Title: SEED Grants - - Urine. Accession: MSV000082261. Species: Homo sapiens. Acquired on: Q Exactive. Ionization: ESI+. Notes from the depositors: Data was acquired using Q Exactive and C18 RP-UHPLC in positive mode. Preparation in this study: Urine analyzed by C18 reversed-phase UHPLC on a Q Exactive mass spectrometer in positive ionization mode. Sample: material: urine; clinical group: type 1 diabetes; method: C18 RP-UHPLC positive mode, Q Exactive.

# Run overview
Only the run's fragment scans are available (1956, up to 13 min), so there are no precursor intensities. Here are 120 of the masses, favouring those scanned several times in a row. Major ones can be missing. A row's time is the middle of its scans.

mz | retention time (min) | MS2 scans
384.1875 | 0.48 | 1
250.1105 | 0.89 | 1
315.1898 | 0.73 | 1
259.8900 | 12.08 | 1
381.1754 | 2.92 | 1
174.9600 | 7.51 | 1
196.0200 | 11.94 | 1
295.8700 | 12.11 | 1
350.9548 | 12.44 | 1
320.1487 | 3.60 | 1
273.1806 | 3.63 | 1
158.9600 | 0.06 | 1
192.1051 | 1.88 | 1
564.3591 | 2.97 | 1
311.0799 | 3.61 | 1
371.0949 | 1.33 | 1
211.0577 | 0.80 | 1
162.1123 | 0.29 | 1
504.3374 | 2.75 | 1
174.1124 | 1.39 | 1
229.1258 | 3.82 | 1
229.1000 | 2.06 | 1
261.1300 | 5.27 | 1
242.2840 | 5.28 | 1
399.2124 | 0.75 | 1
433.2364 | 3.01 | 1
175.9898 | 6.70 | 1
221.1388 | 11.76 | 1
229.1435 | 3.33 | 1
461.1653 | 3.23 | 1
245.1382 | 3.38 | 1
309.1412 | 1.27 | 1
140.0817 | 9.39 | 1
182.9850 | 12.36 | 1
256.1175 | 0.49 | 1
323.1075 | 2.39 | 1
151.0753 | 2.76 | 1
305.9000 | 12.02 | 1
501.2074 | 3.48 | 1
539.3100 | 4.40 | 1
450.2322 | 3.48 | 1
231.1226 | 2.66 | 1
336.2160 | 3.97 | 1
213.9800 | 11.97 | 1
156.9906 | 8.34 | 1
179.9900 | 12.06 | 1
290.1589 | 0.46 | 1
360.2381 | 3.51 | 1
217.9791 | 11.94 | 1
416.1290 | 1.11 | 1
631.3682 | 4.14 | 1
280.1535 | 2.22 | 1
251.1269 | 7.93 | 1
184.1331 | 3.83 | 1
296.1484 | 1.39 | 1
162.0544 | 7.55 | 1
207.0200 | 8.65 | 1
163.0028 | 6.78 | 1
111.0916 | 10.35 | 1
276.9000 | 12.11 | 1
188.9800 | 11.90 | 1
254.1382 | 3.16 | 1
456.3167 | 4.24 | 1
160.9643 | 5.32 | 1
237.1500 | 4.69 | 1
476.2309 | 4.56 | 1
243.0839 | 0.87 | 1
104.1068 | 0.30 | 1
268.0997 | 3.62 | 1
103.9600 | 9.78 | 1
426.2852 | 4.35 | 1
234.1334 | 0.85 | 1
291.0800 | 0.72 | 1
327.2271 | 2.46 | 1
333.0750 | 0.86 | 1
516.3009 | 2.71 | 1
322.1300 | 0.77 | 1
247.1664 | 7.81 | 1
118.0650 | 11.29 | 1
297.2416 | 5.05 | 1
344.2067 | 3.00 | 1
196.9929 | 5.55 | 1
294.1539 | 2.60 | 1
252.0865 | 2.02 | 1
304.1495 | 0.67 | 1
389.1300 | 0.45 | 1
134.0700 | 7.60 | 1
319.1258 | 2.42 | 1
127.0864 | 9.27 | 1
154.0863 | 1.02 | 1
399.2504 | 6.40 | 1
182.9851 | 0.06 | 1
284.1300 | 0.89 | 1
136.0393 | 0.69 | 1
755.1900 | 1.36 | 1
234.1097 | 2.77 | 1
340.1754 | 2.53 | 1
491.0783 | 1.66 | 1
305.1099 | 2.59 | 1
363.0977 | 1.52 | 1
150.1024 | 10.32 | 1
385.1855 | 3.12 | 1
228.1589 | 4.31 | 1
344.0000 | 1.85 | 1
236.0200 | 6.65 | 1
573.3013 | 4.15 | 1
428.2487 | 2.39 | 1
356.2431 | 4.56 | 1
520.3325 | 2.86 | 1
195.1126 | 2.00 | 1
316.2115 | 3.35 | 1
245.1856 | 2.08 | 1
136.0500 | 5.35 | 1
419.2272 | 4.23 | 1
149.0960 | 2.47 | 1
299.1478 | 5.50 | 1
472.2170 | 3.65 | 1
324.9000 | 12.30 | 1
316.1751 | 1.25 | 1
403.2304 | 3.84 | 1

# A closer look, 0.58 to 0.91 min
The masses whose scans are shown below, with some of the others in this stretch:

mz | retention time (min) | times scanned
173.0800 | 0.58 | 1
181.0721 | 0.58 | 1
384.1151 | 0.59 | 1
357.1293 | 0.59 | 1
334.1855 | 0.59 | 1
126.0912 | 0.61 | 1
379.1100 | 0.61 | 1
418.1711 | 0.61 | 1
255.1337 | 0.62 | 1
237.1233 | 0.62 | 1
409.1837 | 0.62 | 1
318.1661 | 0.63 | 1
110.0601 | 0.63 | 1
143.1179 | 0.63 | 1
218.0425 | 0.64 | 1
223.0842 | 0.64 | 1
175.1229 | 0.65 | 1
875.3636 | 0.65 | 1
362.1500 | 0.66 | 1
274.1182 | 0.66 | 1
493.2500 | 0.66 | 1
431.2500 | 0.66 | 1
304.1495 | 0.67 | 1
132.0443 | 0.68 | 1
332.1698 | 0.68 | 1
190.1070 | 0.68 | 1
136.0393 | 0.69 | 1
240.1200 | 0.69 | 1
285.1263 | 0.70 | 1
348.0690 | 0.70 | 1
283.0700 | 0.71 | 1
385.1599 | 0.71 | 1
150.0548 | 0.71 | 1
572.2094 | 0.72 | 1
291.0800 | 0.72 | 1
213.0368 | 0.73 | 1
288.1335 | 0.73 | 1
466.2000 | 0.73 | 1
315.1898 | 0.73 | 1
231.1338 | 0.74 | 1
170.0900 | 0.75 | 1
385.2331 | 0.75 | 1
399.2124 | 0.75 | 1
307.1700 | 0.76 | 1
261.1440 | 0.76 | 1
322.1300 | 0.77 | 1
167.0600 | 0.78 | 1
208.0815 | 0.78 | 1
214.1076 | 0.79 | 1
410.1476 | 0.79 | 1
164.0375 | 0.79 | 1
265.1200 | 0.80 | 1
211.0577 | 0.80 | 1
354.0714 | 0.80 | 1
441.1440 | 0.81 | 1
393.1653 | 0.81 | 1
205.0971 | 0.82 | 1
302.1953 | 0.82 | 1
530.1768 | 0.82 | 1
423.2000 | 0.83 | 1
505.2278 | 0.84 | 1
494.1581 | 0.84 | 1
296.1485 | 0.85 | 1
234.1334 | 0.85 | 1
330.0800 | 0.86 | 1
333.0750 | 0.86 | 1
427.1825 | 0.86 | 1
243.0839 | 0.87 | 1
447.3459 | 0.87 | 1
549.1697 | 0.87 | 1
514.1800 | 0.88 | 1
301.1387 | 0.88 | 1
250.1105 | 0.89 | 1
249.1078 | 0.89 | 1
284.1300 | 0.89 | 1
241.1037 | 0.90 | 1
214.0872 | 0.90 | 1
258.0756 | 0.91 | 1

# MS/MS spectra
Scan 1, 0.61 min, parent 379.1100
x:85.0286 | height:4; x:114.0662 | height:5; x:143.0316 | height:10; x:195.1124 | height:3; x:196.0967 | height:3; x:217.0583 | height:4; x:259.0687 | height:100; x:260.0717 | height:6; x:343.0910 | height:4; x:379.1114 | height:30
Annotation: C15H20N2NaO8+; most likely C15H20N2O8 as [M+Na]+. No structure assigned. Confidence 1.00.

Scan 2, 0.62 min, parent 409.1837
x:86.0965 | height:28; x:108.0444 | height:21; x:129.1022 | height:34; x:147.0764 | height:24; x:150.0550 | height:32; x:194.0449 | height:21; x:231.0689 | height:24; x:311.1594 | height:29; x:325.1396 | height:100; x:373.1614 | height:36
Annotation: Fragments with one fitting formula: 147.0764 C5H11N2O3+, 129.1022 C6H13N2O+, 108.0444 C6H6NO+, 86.0965 C5H12N+. No confident formula. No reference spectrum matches.

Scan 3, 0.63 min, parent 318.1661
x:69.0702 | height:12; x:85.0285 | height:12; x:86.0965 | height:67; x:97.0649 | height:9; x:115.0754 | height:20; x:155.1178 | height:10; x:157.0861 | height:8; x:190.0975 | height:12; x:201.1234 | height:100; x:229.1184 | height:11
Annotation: C13H24N3O6+; most likely C13H23N3O6 as [M+H]+. No structure assigned. Confidence 0.97.

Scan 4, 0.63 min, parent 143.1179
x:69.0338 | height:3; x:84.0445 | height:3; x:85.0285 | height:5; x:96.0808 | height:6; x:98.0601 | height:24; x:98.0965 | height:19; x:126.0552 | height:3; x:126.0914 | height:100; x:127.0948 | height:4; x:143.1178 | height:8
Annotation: Composition C7H15N2O+; not identified further. Confidence 0.98.

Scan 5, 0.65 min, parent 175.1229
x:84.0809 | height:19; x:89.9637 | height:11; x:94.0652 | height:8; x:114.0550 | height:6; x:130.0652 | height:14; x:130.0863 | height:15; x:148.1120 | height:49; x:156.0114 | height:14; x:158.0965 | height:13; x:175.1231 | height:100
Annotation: Composition C11H15N2+; not identified further. Possibly formed in the source. Confidence 1.00.

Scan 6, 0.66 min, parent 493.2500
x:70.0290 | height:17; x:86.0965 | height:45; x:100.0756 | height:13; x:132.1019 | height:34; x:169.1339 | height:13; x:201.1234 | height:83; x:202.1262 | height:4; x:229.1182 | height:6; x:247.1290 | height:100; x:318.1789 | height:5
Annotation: Tentative composition C20H37N4O10+. This ion alone may not settle the call. Confidence 0.62.

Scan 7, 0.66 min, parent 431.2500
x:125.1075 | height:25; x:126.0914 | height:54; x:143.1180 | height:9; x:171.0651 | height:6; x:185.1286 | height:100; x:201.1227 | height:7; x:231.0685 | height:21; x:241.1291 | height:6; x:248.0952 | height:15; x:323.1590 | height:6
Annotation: Fragments with one fitting formula: 143.1180 C7H15N2O+, 126.0914 C7H12NO+, 125.1075 C7H13N2+. Formula candidates: C19H35N4O7+, score 0.11. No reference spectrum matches.

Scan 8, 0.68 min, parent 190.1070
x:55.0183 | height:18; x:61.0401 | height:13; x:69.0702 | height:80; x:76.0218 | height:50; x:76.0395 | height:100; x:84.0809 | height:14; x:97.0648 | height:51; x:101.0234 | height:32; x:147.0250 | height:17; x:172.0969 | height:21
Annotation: Composition C8H16NO4+; not identified further. Confidence 1.00. Class: Carboxylic acids and derivatives.

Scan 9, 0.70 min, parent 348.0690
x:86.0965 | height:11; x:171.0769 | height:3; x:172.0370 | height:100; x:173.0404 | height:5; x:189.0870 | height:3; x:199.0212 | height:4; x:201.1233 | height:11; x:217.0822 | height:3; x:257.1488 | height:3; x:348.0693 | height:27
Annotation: Precursor loses C6H8O6 to 172.0370. C14H15NNaO8+; most likely C14H15NO8 as [M+Na]+. No structure assigned. Confidence 0.86. Class: Organooxygen compounds.
Structure candidates for C14H15NO8 [M+Na]+, most likely first: Dihyroxy-1H-indole glucuronide I, O=C(O)C1OC(Oc2cc3[nH]ccc3cc2O)C(O)C(O)C1O 8% | O=C1Nc2ccccc2C1OC1OC(C(=O)O)C(O)C(O)C1O (in silico) 5% | something else 87%

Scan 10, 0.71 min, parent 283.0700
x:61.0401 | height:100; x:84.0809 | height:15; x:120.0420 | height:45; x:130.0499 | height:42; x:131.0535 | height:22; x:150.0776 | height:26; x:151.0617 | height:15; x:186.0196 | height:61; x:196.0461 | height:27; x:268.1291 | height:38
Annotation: Fragments with one fitting formula: 151.0617 C6H7N4O+, 150.0776 C6H8N5+, 130.0499 C5H8NO3+, 84.0809 C5H10N+. No confident formula. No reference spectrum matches.

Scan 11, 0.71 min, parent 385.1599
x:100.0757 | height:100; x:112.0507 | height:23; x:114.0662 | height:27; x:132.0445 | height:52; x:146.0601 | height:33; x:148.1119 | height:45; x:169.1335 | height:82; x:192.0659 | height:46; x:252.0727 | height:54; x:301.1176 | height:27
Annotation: Tentative composition C17H25N2O8+. The call may need more than this one scan. Confidence 0.56.

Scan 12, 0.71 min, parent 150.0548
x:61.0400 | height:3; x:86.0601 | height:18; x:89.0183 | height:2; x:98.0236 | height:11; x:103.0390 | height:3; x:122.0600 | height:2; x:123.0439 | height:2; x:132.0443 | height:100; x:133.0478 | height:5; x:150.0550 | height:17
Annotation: Composition C8H8NO2+; not identified further. Confidence 1.00.

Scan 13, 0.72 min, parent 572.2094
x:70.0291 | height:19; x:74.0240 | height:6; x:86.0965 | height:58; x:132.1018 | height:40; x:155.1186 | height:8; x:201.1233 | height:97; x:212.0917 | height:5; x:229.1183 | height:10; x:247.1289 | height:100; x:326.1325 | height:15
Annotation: Fragments with one fitting formula: 132.1018 C6H14NO2+, 86.0965 C5H12N+, 74.0240 C2H4NO2+, 70.0291 C3H4NO+. Formula candidates: C25H38N3O8S2+, score 0.13. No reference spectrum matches.

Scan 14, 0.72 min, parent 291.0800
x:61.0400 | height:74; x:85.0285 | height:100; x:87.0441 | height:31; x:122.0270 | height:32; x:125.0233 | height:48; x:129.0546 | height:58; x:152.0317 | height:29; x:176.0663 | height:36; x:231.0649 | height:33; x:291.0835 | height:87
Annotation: Fragments with one fitting formula: 125.0233 C6H5O3+, 87.0441 C4H7O2+, 85.0285 C4H5O2+. Formula candidates: C14H15N2O3S+, score 0.08. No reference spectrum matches.

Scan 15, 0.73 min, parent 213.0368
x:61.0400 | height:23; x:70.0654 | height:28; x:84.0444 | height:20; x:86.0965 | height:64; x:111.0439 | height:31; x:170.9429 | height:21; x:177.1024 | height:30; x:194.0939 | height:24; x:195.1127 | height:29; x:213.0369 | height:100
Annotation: Fragments with one fitting formula: 111.0439 C6H7O2+. No confident formula. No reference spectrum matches.

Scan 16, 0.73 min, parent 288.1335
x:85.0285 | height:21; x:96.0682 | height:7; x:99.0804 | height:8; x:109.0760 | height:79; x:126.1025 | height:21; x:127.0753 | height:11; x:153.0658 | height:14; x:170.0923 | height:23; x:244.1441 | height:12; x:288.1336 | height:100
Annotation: Precursor ion composition C15H18N3O3+; no structure assigned.

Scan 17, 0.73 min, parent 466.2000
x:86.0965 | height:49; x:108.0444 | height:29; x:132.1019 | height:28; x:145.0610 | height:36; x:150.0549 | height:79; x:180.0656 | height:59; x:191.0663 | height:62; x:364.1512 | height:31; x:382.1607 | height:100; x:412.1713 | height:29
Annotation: C18H32N3O11+; most likely C18H31N3O11 as [M+H]+. No structure assigned. Confidence 0.81.

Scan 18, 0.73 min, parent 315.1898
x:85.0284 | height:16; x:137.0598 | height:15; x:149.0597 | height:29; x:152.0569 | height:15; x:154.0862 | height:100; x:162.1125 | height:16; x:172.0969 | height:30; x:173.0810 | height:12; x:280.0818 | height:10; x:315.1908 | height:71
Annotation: Fragments with one fitting formula: 173.0810 C8H13O4+, 172.0969 C8H14NO3+, 162.1125 C7H16NO3+, 154.0862 C8H12NO2+, 85.0284 C4H5O2+. No confident formula. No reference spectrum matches.

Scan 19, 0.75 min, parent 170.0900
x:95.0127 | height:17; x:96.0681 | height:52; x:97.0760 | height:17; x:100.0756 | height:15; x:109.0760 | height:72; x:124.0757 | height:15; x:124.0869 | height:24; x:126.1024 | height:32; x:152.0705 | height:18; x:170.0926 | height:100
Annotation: C7H12N3O2+; most likely C7H11N3O2 as [M+H]+. No structure assigned. Confidence 0.91.
Structure candidates for C7H11N3O2 [M+H]+, most likely first: 1-Methyl-L-histidine, Cn1cnc(CC(N)C(=O)O)c1 9% | 3-methylhistidine, Cn1cncc1CC(N)C(=O)O 3% | something else 88%

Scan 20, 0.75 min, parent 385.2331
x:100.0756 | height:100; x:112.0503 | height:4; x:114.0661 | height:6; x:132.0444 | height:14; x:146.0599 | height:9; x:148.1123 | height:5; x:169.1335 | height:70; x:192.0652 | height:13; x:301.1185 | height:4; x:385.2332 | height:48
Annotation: Formula C19H32N2O6 ([M+H]+), rings plus double bonds: 5. No structure assigned.

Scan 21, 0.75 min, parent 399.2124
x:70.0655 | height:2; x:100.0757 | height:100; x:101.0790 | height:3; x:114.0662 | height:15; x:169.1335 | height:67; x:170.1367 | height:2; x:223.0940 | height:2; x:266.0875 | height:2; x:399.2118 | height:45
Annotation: Fragments with one fitting formula: 169.1335 C9H17N2O+, 114.0662 C4H8N3O+, 100.0757 C5H10NO+. No confident formula. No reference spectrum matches.

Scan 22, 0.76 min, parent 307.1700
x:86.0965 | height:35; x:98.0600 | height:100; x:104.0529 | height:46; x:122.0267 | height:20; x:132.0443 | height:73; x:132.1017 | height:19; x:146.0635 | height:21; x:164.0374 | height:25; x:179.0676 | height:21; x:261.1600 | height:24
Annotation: Fragments with one fitting formula: 132.1017 C6H14NO2+, 98.0600 C5H8NO+, 86.0965 C5H12N+. No confident formula. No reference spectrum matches.

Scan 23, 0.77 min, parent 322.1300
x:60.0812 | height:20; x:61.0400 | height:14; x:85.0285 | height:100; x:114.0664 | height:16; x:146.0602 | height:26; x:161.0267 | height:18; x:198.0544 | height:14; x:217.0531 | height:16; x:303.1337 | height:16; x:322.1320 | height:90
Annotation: Fragments with one fitting formula: 114.0664 C4H8N3O+, 85.0285 C4H5O2+, 60.0812 C3H10N+. No confident formula. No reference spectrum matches.

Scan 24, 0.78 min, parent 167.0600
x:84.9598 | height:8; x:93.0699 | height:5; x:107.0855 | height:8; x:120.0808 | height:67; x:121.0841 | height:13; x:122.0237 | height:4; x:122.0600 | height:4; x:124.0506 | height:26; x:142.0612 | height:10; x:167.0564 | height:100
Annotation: No confident formula. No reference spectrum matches.

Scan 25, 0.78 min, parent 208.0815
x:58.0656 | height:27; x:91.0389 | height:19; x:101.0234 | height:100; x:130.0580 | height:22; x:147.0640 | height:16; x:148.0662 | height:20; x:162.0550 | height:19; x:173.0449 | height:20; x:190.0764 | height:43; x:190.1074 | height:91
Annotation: Precursor loses H2O + NH3 to 173.0449. Composition C7H14NO6+; not identified further.

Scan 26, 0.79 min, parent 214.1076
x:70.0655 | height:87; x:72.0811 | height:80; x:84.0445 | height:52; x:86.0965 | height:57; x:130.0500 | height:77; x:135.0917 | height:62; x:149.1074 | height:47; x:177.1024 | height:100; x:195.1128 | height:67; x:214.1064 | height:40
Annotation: C10H16NO4+; most likely C10H15NO4 as [M+H]+. No structure assigned. Confidence 0.84.

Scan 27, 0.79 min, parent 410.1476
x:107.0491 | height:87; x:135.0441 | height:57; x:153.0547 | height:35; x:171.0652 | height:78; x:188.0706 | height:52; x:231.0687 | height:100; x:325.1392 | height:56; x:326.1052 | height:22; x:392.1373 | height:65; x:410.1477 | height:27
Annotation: Precursor loses H2O to 392.1373. Fragments with one fitting formula: 171.0652 C8H11O4+, 153.0547 C8H9O3+, 107.0491 C7H7O+. Formula candidates: C19H25ClN3O5+, score 0.09. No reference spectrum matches.

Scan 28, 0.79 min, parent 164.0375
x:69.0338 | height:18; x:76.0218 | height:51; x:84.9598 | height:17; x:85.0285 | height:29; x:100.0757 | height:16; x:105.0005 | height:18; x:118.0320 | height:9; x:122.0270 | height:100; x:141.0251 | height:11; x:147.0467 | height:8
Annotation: Composition C5H10NO3S+; not identified further. Confidence 1.00.

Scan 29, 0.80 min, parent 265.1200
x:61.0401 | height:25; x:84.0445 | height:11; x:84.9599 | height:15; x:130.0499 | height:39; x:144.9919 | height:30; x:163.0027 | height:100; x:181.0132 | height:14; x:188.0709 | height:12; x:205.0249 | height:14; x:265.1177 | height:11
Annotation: Fragments with one fitting formula: 130.0499 C5H8NO3+, 84.0445 C4H6NO+. No confident formula. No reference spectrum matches.

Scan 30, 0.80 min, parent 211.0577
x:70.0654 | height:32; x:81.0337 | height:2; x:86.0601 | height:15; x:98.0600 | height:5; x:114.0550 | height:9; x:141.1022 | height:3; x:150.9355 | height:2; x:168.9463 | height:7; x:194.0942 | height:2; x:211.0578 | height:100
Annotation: Fragments with one fitting formula: 81.0337 C5H5O+. No confident formula. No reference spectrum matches.

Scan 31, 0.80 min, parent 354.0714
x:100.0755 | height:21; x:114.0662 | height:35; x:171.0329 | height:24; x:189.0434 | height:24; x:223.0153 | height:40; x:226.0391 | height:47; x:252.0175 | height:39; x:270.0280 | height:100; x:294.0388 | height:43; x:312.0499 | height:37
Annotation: Reads as metal adduct ion. Confidence 0.52.

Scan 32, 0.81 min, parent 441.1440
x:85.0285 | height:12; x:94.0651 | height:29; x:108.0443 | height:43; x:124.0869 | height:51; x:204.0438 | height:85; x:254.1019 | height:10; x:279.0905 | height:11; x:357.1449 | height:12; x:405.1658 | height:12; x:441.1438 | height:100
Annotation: Precursor loses C6H10O5 to 279.0905. [M+H]+ of C18H24N4O7S, probably Cc1cc(C)nc(NS(=O)(=O)c2ccc(NC3OC(CO)C(O)C(O)C3O)cc2)n1. Confidence 0.71. Class: Benzene and substituted derivatives.
Structure candidates for C18H24N4O7S [M+H]+, most likely first: Cc1cc(C)nc(NS(=O)(=O)c2ccc(NC3OC(CO)C(O)C(O)C3O)cc2)n1 71% | something else 29%

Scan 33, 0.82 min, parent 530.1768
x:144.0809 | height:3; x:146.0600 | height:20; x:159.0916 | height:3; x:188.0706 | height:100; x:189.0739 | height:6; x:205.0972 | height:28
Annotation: Formula candidates: C25H28N3O10+, score 0.15. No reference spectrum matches.

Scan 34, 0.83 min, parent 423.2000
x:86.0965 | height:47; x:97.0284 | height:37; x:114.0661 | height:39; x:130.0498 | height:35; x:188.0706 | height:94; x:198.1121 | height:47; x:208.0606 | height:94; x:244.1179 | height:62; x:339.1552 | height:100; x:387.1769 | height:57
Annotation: Fragments with one fitting formula: 130.0498 C5H8NO3+, 114.0661 C4H8N3O+, 97.0284 C5H5O2+, 86.0965 C5H12N+. No confident formula. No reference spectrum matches.

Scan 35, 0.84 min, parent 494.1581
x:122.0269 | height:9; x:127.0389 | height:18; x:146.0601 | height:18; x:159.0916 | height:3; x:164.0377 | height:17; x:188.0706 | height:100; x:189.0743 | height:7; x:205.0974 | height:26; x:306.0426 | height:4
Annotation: Fragments with one fitting formula: 127.0389 C6H7O3+. Formula candidates: C22H28N3O8S+, score 0.28. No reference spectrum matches.

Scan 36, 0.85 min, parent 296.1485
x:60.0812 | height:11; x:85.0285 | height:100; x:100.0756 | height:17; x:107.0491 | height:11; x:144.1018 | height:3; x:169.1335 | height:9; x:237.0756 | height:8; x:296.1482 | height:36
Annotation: C15H22NO5+; most likely C15H21NO5 as [M+H]+. No structure assigned. Confidence 0.86.
Structure candidates for C15H21NO5 [M+H]+, most likely first: 4-hydroxyphenylacetoylcarnitine, C[N+](C)(C)CC(CC(=O)[O-])OC(=O)Cc1ccc(O)cc1 26% | something else 74%

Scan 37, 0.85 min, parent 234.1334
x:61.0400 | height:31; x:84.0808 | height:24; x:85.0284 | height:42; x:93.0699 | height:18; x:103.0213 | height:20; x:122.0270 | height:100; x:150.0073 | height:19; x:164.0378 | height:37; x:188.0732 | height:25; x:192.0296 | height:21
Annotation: Composition C10H20NO5+; not identified further. This scan alone may not settle the call. Much of the strong signal is not assigned to this ion.

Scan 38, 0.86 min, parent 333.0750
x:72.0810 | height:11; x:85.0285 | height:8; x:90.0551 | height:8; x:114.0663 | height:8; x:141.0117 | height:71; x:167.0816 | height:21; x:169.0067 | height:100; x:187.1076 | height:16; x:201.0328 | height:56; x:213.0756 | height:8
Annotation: Precursor loses C5H8O4 to 201.0328. [M+H]+ of C12H16N2O7S; a weak lead is COC(=O)Cc1cn(C2OC(CO)C(O)C2O)c(=S)[nH]c1=O or something close to it. Confidence 0.51.
Structure candidates, most likely first: COC(=O)Cc1cn(C2OC(CO)C(O)C2O)c(=S)[nH]c1=O as [M+H]+ 38% | COC(=O)Cc1cn(C2OC(CO)C(O)C2O)c(=O)[nH]c1=S as [M+H]+ 7% | COC(=O)CSc1[nH]c(=O)cc[n+]1C1OC(CO)C(O)C1O as [M+H]+ 4% | something else 51%

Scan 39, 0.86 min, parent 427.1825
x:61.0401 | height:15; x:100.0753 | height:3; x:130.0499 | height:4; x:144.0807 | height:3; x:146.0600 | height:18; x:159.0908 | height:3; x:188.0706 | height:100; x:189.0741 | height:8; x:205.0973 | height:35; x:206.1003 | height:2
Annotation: Formula candidates: C18H27N4O8+, score 0.12. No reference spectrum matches.

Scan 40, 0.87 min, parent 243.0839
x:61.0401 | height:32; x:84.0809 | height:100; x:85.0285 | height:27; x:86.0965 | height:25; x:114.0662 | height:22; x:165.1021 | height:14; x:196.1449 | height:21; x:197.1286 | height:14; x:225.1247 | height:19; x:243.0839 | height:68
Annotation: Fragments with one fitting formula: 114.0662 C4H8N3O+, 85.0285 C4H5O2+, 84.0809 C5H10N+. No confident formula. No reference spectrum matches.

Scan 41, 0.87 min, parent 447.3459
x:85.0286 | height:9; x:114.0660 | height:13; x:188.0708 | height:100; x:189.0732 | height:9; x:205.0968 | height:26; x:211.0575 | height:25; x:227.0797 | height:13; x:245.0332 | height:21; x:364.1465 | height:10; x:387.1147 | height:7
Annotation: Fragments with one fitting formula: 114.0660 C4H8N3O+, 85.0286 C4H5O2+. No confident formula. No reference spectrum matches.

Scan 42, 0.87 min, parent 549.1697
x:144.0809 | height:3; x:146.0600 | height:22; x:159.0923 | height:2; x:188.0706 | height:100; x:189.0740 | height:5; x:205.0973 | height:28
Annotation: No confident formula. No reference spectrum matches.

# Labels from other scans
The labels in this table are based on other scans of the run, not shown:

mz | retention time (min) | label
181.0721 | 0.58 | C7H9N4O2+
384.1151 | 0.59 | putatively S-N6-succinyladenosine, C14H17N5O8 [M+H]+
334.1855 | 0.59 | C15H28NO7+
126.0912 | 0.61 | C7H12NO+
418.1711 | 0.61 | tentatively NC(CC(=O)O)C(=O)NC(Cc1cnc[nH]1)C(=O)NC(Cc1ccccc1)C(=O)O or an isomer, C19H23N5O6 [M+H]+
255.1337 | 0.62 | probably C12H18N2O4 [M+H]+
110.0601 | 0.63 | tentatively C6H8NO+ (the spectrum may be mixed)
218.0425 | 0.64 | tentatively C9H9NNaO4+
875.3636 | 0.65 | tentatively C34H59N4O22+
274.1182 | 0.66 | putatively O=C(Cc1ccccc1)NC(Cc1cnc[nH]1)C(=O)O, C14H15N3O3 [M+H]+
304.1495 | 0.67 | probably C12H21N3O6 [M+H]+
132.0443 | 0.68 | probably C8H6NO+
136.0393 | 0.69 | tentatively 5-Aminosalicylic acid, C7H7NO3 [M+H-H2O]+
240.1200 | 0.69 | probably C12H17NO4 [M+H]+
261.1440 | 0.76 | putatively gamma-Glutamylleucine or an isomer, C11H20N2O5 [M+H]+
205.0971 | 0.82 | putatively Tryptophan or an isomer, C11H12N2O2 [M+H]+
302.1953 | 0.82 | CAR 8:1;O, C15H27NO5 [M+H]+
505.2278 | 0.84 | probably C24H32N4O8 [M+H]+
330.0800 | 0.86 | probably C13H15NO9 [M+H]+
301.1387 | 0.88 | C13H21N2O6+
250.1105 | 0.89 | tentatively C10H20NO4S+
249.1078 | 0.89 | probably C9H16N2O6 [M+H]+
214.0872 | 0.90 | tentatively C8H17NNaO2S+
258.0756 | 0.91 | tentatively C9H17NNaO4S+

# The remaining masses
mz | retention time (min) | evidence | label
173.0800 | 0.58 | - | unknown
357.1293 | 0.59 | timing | probably [M+H]+ of the molecule that gives 379.1100 (C15H20N2O8)
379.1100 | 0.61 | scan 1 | probably C15H20N2O8 [M+Na]+
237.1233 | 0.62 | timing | probably [M+H-H2O]+ of the molecule that gives 255.1337 (C12H18N2O4)
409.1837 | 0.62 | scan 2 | unknown
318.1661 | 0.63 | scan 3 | probably C13H23N3O6 [M+H]+
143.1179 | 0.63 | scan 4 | C7H15N2O+
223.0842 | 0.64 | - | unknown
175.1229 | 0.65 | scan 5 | C11H15N2+
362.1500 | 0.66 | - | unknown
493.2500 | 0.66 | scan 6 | tentatively C20H37N4O10+
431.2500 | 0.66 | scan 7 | unknown
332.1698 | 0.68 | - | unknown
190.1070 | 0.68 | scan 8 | C8H16NO4+
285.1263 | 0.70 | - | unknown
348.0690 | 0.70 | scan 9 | probably C14H15NO8 [M+Na]+
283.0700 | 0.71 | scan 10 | unknown
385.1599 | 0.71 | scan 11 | tentatively C17H25N2O8+
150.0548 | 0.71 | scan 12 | C8H8NO2+
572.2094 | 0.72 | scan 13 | unknown
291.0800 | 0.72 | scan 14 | unknown
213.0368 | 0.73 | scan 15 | unknown
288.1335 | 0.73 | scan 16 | C15H18N3O3+
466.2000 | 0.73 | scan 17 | probably C18H31N3O11 [M+H]+
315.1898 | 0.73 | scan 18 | unknown
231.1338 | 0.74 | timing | probably [M+NH4]+ of the molecule that gives 214.1076 (C10H15NO4)
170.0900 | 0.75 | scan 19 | probably C7H11N3O2 [M+H]+
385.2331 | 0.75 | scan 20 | probably C19H32N2O6 [M+H]+
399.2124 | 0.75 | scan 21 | unknown
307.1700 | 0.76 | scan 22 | unknown
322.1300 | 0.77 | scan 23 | unknown
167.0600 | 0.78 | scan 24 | unknown
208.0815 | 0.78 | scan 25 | probably C7H14NO6+
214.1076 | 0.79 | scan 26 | probably C10H15NO4 [M+H]+
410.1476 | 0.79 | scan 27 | unknown
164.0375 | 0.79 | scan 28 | C5H10NO3S+
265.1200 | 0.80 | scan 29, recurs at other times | unknown (perhaps background, or a peak's tail)
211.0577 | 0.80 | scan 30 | unknown
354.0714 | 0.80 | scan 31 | probably a metal adduct ion
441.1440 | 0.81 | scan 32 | likely Cc1cc(C)nc(NS(=O)(=O)c2ccc(NC3OC(CO)C(O)C(O)C3O)cc2)n1, C18H24N4O7S [M+H]+
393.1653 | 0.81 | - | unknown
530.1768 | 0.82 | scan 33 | unknown
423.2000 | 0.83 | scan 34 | unknown
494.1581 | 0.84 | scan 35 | unknown
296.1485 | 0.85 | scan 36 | probably C15H21NO5 [M+H]+
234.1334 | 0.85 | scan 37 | probably C10H20NO5+ (the spectrum may be mixed)
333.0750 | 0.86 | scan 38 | tentatively COC(=O)Cc1cn(C2OC(CO)C(O)C2O)c(=S)[nH]c1=O or an isomer, C12H16N2O7S [M+H]+
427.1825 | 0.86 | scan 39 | unknown
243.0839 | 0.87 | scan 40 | unknown
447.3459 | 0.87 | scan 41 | unknown
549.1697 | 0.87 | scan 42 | unknown
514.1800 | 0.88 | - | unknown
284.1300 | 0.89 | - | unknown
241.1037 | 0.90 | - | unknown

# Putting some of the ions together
- At 0.61 min, 2 masses probably come from one molecule, C15H20N2O8: 379.1100 [M+Na]+ and 357.1293 [M+H]+.
- At 0.62 min, 2 masses probably come from one molecule, C12H18N2O4: 255.1337 [M+H]+ and 237.1233 [M+H-H2O]+.
- At 0.79 min, 2 masses probably come from one molecule, C10H15NO4: 214.1076 [M+H]+ and 231.1338 [M+NH4]+.